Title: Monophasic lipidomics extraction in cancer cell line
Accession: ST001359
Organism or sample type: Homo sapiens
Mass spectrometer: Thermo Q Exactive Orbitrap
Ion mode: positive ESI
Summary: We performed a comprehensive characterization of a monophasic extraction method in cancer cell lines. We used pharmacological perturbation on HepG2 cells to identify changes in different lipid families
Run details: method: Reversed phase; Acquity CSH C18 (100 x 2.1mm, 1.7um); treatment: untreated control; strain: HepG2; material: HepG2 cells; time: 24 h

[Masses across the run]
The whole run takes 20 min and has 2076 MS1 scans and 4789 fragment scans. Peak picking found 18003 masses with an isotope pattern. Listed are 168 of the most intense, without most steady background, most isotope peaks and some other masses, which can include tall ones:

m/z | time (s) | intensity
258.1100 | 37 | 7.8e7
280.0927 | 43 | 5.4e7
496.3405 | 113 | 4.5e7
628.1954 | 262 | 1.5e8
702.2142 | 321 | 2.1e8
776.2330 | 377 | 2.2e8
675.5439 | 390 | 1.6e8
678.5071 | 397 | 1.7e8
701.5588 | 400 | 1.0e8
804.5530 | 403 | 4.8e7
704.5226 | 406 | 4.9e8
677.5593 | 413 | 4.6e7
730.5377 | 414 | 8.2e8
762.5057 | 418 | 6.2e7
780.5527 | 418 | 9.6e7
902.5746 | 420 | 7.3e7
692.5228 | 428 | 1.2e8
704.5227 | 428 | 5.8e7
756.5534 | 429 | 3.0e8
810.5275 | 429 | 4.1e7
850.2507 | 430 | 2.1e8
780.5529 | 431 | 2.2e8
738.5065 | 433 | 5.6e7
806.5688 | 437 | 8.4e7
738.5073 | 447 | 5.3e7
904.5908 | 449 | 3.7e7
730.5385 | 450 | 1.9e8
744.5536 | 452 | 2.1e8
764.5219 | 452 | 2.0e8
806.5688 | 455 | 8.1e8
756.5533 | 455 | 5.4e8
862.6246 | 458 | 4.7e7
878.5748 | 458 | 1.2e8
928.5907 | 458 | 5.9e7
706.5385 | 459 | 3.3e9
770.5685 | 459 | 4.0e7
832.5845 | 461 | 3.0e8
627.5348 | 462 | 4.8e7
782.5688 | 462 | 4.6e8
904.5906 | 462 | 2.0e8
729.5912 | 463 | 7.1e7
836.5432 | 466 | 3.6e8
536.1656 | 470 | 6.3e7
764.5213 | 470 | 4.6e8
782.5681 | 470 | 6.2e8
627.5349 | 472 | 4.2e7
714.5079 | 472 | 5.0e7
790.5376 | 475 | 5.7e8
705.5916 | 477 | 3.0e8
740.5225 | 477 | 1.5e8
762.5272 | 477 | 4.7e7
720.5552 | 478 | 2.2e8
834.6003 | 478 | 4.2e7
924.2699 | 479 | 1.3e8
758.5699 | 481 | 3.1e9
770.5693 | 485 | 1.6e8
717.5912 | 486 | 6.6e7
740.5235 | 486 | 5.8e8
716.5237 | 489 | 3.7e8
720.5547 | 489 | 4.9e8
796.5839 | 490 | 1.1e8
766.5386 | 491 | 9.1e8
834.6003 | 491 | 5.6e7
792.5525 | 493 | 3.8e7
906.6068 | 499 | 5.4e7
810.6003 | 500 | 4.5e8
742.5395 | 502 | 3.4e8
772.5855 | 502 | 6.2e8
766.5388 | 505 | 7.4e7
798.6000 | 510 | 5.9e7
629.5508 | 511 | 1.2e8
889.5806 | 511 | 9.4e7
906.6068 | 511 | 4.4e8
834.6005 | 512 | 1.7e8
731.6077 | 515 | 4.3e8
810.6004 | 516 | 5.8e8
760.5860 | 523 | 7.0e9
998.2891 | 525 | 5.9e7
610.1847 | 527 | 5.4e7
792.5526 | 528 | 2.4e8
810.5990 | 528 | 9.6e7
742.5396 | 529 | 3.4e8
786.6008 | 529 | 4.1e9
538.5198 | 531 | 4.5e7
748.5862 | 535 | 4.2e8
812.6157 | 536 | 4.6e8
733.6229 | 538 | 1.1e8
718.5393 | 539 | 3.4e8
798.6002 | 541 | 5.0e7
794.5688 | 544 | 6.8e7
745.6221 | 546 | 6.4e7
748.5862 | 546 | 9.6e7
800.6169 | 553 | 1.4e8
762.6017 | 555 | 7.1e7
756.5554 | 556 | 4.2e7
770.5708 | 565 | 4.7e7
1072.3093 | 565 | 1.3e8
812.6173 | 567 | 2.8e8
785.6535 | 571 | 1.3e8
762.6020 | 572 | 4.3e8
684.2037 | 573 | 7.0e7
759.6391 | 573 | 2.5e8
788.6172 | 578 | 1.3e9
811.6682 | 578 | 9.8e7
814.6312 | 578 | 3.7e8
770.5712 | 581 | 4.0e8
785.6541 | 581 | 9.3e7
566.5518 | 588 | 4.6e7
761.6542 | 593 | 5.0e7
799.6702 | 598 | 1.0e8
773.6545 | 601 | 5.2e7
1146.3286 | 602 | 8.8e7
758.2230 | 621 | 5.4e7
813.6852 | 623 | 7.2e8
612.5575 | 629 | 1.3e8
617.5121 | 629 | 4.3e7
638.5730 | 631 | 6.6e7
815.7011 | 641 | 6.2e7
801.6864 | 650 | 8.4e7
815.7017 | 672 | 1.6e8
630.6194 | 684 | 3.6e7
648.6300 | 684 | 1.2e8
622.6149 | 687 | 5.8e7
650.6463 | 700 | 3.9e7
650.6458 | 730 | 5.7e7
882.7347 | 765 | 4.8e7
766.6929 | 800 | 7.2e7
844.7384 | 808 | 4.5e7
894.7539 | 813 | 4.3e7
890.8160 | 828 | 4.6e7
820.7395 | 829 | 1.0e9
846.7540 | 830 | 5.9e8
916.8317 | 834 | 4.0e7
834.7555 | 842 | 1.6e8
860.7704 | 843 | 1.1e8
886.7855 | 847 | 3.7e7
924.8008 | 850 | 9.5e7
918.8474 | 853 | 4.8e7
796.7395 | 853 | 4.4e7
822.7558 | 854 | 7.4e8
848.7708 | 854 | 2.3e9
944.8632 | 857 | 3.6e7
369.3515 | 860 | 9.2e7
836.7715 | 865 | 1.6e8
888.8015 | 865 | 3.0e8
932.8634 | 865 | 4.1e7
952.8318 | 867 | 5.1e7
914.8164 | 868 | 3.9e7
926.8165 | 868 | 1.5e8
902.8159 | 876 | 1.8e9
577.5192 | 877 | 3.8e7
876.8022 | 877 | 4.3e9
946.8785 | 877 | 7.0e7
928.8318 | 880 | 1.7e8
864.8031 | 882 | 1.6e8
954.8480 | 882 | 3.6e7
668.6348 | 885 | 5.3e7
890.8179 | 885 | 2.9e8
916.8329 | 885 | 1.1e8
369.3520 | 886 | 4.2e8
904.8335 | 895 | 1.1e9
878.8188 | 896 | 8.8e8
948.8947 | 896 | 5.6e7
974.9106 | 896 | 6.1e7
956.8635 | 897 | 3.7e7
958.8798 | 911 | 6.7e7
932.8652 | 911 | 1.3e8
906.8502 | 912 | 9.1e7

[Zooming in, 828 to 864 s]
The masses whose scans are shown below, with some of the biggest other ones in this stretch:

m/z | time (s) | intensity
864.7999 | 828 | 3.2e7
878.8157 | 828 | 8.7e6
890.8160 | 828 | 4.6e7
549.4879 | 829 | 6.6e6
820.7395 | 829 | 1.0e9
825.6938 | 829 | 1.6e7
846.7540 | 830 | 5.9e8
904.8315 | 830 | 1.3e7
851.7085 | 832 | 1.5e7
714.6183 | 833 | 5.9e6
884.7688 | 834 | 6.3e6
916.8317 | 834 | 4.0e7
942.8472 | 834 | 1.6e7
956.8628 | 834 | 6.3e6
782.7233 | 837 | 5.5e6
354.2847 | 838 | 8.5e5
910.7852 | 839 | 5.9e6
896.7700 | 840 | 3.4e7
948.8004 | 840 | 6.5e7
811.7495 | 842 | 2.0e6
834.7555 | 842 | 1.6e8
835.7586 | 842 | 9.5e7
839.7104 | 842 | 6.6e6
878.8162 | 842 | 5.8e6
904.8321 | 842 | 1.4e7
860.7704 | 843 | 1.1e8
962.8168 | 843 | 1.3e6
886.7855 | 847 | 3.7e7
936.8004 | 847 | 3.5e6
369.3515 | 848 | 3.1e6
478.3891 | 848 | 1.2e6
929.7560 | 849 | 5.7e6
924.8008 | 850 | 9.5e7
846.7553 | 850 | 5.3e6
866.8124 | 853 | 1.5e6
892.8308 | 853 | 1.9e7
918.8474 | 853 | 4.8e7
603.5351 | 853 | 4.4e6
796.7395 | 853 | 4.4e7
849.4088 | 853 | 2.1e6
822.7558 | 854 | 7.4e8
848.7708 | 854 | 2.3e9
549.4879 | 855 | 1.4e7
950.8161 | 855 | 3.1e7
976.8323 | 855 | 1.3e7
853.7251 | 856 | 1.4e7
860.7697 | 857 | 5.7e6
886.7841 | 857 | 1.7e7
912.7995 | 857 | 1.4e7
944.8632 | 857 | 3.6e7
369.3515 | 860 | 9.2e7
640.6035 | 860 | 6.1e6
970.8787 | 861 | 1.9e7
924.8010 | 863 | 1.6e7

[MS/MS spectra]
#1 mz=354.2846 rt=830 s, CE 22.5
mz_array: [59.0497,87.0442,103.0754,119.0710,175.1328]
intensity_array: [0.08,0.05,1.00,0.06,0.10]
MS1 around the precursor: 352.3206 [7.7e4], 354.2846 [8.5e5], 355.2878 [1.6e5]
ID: Likely formula C17H36O6 ([M+NH4]+, ion C17H40NO6+). Class: Organooxygen compounds.
Chance of each structure for C17H36O6 [M+NH4]+: CCCCOCCOCCOCOCCOCCOCCCC: 24%; other: 76%
Assigned peaks: 59.0497: C3H7O+; 87.0442: C4H7O2+; 103.0754: C5H11O2+; 119.0710: C5H11O3+; 175.1328: C9H19O3+

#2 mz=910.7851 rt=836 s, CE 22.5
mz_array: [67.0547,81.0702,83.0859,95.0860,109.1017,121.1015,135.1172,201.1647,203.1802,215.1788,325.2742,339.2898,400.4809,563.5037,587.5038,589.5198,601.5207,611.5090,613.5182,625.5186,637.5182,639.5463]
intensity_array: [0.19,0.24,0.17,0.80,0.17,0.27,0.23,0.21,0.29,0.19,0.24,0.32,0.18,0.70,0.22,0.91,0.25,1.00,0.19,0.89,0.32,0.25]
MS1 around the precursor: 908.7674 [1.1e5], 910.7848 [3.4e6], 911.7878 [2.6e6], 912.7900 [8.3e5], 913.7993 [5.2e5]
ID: Ion formula C58H104NO6+; adduct and structure open. Class: Glycerolipids.
Assigned peaks: 67.0547: C5H7+; 81.0702: C6H9+; 83.0859: C6H11+; 95.0860: C7H11+; 109.1017: C8H13+; 121.1015: C9H13+; 135.1172: C10H15+; 201.1647: C15H21+; 203.1802: C15H23+; 215.1788: C16H23+; 325.2742: C20H37O3+; 339.2898: C21H39O3+; 563.5037: C36H67O4+; 587.5038: C38H67O4+; 589.5198: C38H69O4+; 601.5207: C39H69O4+; 613.5182: C40H69O4+; 625.5186: C41H69O4+; 637.5182: C42H69O4+

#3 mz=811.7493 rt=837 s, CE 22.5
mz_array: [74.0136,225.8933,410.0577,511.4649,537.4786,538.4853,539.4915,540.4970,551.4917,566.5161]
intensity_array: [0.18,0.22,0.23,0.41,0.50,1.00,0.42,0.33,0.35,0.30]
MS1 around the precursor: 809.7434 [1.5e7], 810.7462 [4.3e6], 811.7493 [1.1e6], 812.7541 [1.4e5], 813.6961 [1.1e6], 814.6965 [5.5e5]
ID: Ion formula probably C49H99N2O6+.
Chance of each structure for C49H95NO6 [M+NH4]+: CCCCCC(CCCCC)CCOC(=O)CCCCCCCC(CCCCCCCC(=O)OCCC(CCCCC)CCCCC)OC(=O)CCCN(C)C: 38%; other: 62%
Assigned peaks: 538.4853: C33H64NO4+; 540.4970: C33H66NO4+; 566.5161: C35H68NO4+

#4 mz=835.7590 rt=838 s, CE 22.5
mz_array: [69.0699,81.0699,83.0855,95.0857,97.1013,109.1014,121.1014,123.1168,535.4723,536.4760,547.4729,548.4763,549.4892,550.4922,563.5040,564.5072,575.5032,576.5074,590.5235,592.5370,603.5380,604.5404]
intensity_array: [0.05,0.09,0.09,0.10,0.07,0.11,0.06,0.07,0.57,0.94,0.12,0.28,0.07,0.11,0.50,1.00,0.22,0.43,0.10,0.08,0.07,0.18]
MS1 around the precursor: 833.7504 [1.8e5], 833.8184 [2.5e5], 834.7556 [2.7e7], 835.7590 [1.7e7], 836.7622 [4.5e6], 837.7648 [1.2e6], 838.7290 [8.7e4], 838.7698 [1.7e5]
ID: Ion formula C52H100NO6+; adduct and structure open. The selected precursor is its M+1 isotope peak.

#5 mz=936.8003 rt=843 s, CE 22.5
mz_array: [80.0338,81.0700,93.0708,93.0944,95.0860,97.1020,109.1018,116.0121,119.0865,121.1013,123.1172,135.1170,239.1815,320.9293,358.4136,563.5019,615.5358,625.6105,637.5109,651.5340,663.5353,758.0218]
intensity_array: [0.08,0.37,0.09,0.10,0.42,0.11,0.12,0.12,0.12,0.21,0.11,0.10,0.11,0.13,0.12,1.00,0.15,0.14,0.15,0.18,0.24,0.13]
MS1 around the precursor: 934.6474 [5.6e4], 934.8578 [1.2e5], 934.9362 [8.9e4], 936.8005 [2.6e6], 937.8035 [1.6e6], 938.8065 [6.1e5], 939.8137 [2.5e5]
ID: Level 3: TG 57:7 | C60H102O6 | [M+NH4]+. Only the total of carbons and double bonds is known.
Assigned peaks: 80.0338: CH6NO3+; 81.0700: C6H9+; 93.0708: C7H9+; 95.0860: C7H11+; 97.1020: C7H13+; 109.1018: C8H13+; 119.0865: C9H11+; 121.1013: C9H13+; 123.1172: C9H15+; 135.1170: C10H15+; 563.5019: C36H67O4+; 615.5358: C40H71O4+; 625.6105: C40H81O4+; 651.5340: C43H71O4+; 663.5353: C44H71O4+

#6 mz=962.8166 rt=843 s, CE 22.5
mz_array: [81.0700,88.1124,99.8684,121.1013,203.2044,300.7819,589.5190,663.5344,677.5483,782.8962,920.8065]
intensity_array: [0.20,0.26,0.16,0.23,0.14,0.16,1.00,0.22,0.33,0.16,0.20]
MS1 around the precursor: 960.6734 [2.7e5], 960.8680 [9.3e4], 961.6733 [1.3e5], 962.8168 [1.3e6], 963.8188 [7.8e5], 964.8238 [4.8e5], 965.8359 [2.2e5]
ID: Ion formula C62H108NO6+; adduct and structure open. Class: Glycerolipids.
Assigned peaks: 81.0700: C6H9+; 121.1013: C9H13+; 589.5190: C38H69O4+; 663.5344: C44H71O4+; 677.5483: C45H73O4+; 920.8065: C60H106NO5+ (loss of C2H2O)

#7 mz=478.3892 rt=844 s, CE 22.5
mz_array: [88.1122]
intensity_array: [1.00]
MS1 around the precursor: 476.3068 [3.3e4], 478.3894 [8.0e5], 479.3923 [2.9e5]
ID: Ion formula C29H52NO4+; adduct and structure open.
Assigned peaks: 88.1122: C5H14N+

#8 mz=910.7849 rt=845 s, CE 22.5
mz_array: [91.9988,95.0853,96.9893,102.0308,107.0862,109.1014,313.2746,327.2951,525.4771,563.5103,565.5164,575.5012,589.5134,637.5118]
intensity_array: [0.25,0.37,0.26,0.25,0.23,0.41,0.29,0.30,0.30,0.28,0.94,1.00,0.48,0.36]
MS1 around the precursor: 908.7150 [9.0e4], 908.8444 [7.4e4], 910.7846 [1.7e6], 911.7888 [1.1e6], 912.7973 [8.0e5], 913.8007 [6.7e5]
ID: Ion formula C58H104NO6+; adduct and structure open. Class: Glycerolipids.
Assigned peaks: 95.0853: C7H11+; 107.0862: C8H11+; 109.1014: C8H13+; 313.2746: C19H37O3+; 565.5164: C36H69O4+; 575.5012: C37H67O4+

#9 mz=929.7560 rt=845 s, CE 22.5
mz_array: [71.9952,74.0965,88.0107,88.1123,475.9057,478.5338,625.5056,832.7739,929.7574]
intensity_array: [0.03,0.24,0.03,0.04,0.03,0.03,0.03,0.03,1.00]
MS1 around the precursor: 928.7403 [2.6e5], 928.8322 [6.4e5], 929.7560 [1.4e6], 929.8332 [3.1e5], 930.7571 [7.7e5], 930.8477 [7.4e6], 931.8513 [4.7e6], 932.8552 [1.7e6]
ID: Ion formula C59H102NaO6+; adduct and structure open. This ion alone may not settle the call.

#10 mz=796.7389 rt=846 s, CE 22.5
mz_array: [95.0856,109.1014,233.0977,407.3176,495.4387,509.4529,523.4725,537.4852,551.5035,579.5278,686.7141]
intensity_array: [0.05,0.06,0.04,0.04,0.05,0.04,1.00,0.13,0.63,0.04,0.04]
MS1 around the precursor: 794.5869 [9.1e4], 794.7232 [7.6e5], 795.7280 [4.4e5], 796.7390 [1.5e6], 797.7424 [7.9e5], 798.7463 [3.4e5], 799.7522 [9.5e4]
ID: Level 3: TG 46:0 | C49H94O6 | [M+NH4]+. Only the total of carbons and double bonds is known.
Assigned peaks: 95.0856: C7H11+; 109.1014: C8H13+; 407.3176: C25H43O4+; 495.4387: C31H59O4+; 523.4725: C33H63O4+; 537.4852: C34H65O4+; 551.5035: C35H67O4+; 686.7141: C47H92NO+

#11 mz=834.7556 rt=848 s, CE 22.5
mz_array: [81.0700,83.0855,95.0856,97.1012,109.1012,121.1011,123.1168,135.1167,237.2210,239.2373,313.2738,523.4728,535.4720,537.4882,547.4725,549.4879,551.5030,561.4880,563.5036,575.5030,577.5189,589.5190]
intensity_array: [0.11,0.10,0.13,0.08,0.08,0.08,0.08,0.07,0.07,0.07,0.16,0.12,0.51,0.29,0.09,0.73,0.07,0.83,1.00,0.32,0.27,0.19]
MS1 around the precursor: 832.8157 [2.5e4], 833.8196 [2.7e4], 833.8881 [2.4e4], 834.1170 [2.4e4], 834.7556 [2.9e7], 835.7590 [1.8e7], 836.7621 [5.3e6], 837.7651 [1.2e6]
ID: Level 3: TG 49:2 | C52H96O6 | [M+NH4]+.
Assigned peaks: 81.0700: C6H9+; 83.0855: C6H11+; 95.0856: C7H11+; 97.1012: C7H13+; 109.1012: C8H13+; 121.1011: C9H13+; 123.1168: C9H15+; 135.1167: C10H15+; 237.2210: C16H29O+; 239.2373: C16H31O+; 313.2738: C19H37O3+; 523.4728: C33H63O4+; 535.4720: C34H63O4+; 537.4882: C34H65O4+; 547.4725: C35H63O4+; 549.4879: C35H65O4+; 551.5030: C35H67O4+; 561.4880: C36H65O4+; 563.5036: C36H67O4+; 575.5030: C37H67O4+; 577.5189: C37H69O4+; 589.5190: C38H69O4+

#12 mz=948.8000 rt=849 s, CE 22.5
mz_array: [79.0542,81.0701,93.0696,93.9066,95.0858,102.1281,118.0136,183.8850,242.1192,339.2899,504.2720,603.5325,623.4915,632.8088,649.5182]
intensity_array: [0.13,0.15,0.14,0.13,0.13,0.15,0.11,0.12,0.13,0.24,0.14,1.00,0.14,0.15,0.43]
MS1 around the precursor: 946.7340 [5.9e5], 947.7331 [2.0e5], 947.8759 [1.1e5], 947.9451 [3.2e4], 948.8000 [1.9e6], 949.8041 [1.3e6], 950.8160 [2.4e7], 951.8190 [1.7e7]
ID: Ion formula C61H106NO6+; adduct and structure open. Class: Glycerolipids.
Assigned peaks: 79.0542: C6H7+; 81.0701: C6H9+; 93.0696: C7H9+; 95.0858: C7H11+; 339.2899: C21H39O3+; 603.5325: C39H71O4+; 623.4915: C40H65NO4+•; 649.5182: C43H69O4+

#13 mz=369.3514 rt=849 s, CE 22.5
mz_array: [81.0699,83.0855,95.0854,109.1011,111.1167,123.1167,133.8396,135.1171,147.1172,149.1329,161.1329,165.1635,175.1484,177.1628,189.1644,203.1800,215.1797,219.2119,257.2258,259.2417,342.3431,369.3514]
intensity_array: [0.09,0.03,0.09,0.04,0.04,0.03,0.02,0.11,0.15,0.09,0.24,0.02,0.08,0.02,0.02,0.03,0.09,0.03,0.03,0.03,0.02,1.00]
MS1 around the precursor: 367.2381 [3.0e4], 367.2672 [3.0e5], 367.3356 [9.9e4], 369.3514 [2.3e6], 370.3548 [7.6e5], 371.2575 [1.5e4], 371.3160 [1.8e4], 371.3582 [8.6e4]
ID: Ion formula C27H45+; adduct and structure open. Class: Steroids and steroid derivatives.
Assigned peaks: 81.0699: C6H9+; 83.0855: C6H11+; 95.0854: C7H11+; 109.1011: C8H13+; 111.1167: C8H15+; 123.1167: C9H15+; 135.1171: C10H15+; 147.1172: C11H15+; 149.1329: C11H17+; 161.1329: C12H17+; 165.1635: C12H21+; 175.1484: C13H19+; 177.1628: C13H21+; 189.1644: C14H21+; 203.1800: C15H23+; 215.1797: C16H23+; 219.2119: C16H27+; 257.2258: C19H29+; 259.2417: C19H31+; 369.3514: precursor

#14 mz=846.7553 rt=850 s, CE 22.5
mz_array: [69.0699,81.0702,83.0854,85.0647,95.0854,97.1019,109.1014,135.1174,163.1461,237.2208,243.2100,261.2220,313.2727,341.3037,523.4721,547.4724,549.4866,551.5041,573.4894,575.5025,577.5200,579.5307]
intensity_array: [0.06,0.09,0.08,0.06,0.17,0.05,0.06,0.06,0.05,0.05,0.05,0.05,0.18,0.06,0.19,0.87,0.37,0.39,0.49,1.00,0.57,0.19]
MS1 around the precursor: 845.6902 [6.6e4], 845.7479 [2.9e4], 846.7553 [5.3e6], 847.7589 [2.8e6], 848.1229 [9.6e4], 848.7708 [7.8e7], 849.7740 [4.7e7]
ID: Lipid: TG 50:3 (C53H96O6, [M+NH4]+).
Assigned peaks: 69.0699: C5H9+; 81.0702: C6H9+; 83.0854: C6H11+; 85.0647: C5H9O+; 95.0854: C7H11+; 97.1019: C7H13+; 109.1014: C8H13+; 135.1174: C10H15+; 237.2208: C16H29O+; 243.2100: C18H27+; 261.2220: C18H29O+; 313.2727: C19H37O3+; 341.3037: C21H41O3+; 523.4721: C33H63O4+; 547.4724: C35H63O4+; 549.4866: C35H65O4+; 551.5041: C35H67O4+; 573.4894: C37H65O4+; 575.5025: C37H67O4+; 577.5200: C37H69O4+

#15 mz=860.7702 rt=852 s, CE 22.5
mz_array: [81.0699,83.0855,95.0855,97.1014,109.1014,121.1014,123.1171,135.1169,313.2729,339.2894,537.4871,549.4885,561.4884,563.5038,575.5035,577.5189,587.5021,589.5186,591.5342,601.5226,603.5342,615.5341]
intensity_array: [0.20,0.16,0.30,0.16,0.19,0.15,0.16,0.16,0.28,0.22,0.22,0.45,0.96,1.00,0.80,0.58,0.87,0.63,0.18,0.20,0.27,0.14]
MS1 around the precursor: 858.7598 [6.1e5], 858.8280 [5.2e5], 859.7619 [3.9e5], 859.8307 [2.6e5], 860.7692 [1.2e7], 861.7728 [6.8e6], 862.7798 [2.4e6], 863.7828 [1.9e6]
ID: [M+NH4]+ of TG 51:3, C54H98O6 (rule-based lipid annotation).
Assigned peaks: 81.0699: C6H9+; 83.0855: C6H11+; 95.0855: C7H11+; 97.1014: C7H13+; 109.1014: C8H13+; 121.1014: C9H13+; 123.1171: C9H15+; 135.1169: C10H15+; 313.2729: C19H37O3+; 339.2894: C21H39O3+; 537.4871: C34H65O4+; 549.4885: C35H65O4+; 561.4884: C36H65O4+; 563.5038: C36H67O4+; 575.5035: C37H67O4+; 577.5189: C37H69O4+; 587.5021: C38H67O4+; 589.5186: C38H69O4+; 591.5342: C38H71O4+; 601.5226: C39H69O4+; 603.5342: C39H71O4+; 615.5341: C40H71O4+

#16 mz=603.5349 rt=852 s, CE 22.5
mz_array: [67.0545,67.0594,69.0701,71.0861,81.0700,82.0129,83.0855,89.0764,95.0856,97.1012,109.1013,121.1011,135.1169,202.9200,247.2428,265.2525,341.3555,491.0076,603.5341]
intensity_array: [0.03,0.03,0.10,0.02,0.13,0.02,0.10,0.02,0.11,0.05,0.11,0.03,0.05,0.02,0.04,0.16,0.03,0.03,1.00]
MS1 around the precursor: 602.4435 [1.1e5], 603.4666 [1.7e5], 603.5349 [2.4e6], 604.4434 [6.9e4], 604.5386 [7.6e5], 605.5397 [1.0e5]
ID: Ion formula C39H71O4+; adduct and structure open. Class: Glycerolipids.
Assigned peaks: 67.0545: C5H7+; 69.0701: C5H9+; 71.0861: C5H11+; 81.0700: C6H9+; 83.0855: C6H11+; 95.0856: C7H11+; 97.1012: C7H13+; 109.1013: C8H13+; 121.1011: C9H13+; 135.1169: C10H15+; 247.2428: C18H31+; 265.2525: C18H33O+; 603.5341: precursor

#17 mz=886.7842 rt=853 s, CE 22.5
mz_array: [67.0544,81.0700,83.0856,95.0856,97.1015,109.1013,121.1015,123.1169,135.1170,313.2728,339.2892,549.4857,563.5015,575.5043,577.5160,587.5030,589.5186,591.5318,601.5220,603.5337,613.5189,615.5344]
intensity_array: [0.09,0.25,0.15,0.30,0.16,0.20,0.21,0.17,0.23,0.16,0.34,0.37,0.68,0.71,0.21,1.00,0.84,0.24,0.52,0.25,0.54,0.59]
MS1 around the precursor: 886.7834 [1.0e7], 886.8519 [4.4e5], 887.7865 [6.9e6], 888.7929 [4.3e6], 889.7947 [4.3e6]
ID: [M+NH4]+ of TG 53:4, C56H100O6 (rule-based lipid annotation).
Assigned peaks: 67.0544: C5H7+; 81.0700: C6H9+; 83.0856: C6H11+; 95.0856: C7H11+; 97.1015: C7H13+; 109.1013: C8H13+; 121.1015: C9H13+; 123.1169: C9H15+; 135.1170: C10H15+; 313.2728: C19H37O3+; 339.2892: C21H39O3+; 549.4857: C35H65O4+; 563.5015: C36H67O4+; 575.5043: C37H67O4+; 577.5160: C37H69O4+; 587.5030: C38H67O4+; 589.5186: C38H69O4+; 591.5318: C38H71O4+; 601.5220: C39H69O4+; 603.5337: C39H71O4+; 613.5189: C40H69O4+; 615.5344: C40H71O4+

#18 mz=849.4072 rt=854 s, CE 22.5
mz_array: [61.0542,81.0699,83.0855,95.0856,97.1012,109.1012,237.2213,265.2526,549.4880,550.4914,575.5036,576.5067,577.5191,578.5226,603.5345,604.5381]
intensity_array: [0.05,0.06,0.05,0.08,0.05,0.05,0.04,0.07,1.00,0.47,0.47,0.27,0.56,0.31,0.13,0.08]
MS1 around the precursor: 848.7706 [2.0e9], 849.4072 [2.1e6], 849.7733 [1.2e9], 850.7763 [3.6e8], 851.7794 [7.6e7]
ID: Small ions: 109.1012 C8H13+, 95.0856 C7H11+, 83.0855 C6H11+, 81.0699 C6H9+. Formula: undetermined. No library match. The spectrum may be mixed.

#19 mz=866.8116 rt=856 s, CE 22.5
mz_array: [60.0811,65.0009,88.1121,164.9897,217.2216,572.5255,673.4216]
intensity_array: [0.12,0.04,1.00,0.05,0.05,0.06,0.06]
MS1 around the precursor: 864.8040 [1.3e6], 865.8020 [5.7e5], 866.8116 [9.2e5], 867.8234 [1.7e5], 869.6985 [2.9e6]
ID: Ion formula probably C54H106NO6+. The selected precursor is its M+2 isotope peak.

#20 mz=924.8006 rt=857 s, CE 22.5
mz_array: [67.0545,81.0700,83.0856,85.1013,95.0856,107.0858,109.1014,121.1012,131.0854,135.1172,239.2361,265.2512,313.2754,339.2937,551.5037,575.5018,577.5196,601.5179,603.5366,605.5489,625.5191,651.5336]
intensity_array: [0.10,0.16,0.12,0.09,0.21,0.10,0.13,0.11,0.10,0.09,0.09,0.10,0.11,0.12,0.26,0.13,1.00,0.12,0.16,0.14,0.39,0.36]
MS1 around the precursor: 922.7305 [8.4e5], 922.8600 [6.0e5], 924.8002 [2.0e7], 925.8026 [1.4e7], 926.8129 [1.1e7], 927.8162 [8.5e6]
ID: Level 3: TG 56:6 | C59H102O6 | [M+NH4]+. Sum composition; the individual chains are not resolved.
Assigned peaks: 67.0545: C5H7+; 81.0700: C6H9+; 83.0856: C6H11+; 85.1013: C6H13+; 95.0856: C7H11+; 107.0858: C8H11+; 109.1014: C8H13+; 121.1012: C9H13+; 131.0854: C10H11+; 135.1172: C10H15+; 239.2361: C16H31O+; 265.2512: C18H33O+; 313.2754: C19H37O3+; 339.2937: C24H37N+•; 551.5037: C35H67O4+; 575.5018: C37H67O4+; 577.5196: C37H69O4+; 601.5179: C39H69O4+; 603.5366: C39H71O4+; 605.5489: C39H73O4+; 625.5191: C41H69O4+; 651.5336: C43H71O4+

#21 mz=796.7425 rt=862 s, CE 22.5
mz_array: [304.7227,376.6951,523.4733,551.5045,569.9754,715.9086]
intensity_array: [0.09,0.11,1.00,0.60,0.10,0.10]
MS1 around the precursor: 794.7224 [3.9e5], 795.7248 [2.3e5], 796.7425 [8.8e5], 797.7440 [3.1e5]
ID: Level 3: TG 46:0 | C49H94O6 | [M+NH4]+.
Assigned peaks: 523.4733: C33H63O4+; 551.5045: C35H67O4+

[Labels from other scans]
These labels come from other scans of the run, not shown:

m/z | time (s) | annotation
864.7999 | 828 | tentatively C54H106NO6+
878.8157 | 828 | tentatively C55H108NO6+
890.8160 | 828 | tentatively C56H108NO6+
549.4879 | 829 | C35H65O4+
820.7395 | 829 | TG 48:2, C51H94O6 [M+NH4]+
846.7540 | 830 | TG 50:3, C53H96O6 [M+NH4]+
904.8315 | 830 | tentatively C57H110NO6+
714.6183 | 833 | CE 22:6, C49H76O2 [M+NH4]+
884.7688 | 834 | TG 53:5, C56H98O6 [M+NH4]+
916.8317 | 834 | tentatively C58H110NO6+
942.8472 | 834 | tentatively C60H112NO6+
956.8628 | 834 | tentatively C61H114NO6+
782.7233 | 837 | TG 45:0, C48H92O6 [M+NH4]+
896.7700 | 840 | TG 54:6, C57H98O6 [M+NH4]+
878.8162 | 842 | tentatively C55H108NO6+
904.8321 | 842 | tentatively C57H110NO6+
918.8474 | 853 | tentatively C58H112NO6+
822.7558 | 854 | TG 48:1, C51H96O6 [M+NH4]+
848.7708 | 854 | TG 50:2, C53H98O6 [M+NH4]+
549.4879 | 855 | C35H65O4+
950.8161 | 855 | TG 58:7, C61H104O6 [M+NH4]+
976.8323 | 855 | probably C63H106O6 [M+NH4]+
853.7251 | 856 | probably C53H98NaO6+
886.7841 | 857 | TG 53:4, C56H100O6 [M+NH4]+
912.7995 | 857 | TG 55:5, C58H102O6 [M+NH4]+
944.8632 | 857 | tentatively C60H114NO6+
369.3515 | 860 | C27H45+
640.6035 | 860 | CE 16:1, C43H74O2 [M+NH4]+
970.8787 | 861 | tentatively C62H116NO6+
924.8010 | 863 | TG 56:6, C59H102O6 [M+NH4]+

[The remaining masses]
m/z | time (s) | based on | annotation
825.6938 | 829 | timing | probably [M+Na]+ of the molecule that gives 820.7395 (TG 48:2)
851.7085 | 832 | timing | probably [M+Na]+ of the molecule that gives 846.7540 (TG 50:3)
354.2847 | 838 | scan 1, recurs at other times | probably C17H36O6 [M+NH4]+ (perhaps background, or a peak's tail)
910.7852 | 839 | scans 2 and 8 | C58H104NO6+
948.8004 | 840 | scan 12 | C61H106NO6+
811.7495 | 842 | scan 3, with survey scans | probably an isotope peak of 808.7399, and not the ion that its scan alone suggests
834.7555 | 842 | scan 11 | TG 49:2, C52H96O6 [M+NH4]+
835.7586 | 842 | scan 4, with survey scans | probably an isotope peak of 834.7555
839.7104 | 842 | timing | probably [M+Na]+ of the molecule that gives 834.7555 (TG 49:2)
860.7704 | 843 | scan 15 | TG 51:3, C54H98O6 [M+NH4]+
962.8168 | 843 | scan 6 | C62H108NO6+
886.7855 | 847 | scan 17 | TG 53:4, C56H100O6 [M+NH4]+
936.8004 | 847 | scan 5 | TG 57:7, C60H102O6 [M+NH4]+
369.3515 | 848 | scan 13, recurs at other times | C27H45+ (perhaps background, or a peak's tail)
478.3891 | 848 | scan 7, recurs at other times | C29H52NO4+ (perhaps background, or a peak's tail)
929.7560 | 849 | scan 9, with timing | probably [M+Na]+ of the molecule that gives 924.8008 (TG 56:6)
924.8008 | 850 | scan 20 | TG 56:6, C59H102O6 [M+NH4]+
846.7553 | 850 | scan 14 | TG 50:3, C53H96O6 [M+NH4]+
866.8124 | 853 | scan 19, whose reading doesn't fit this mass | no label
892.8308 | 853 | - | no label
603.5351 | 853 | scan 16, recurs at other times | C39H71O4+ (perhaps background, or a peak's tail)
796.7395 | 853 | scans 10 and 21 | TG 46:0, C49H94O6 [M+NH4]+
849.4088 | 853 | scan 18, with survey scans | probably an isotope peak of 848.9039
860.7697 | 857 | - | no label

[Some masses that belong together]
- At 829 s, 2 masses probably come from one molecule, TG 48:2 (C51H94O6): 820.7395 [M+NH4]+ and 825.6938 [M+Na]+.
- At 830 s, 2 masses probably come from one molecule, TG 50:3 (C53H96O6): 846.7540 [M+NH4]+ and 851.7085 [M+Na]+.
- At 842 s, 2 masses probably come from one molecule, TG 49:2 (C52H96O6): 834.7555 [M+NH4]+ and 839.7104 [M+Na]+.
- At 850 s, 2 masses probably come from one molecule, TG 56:6 (C59H102O6): 924.8008 [M+NH4]+ and 929.7560 [M+Na]+.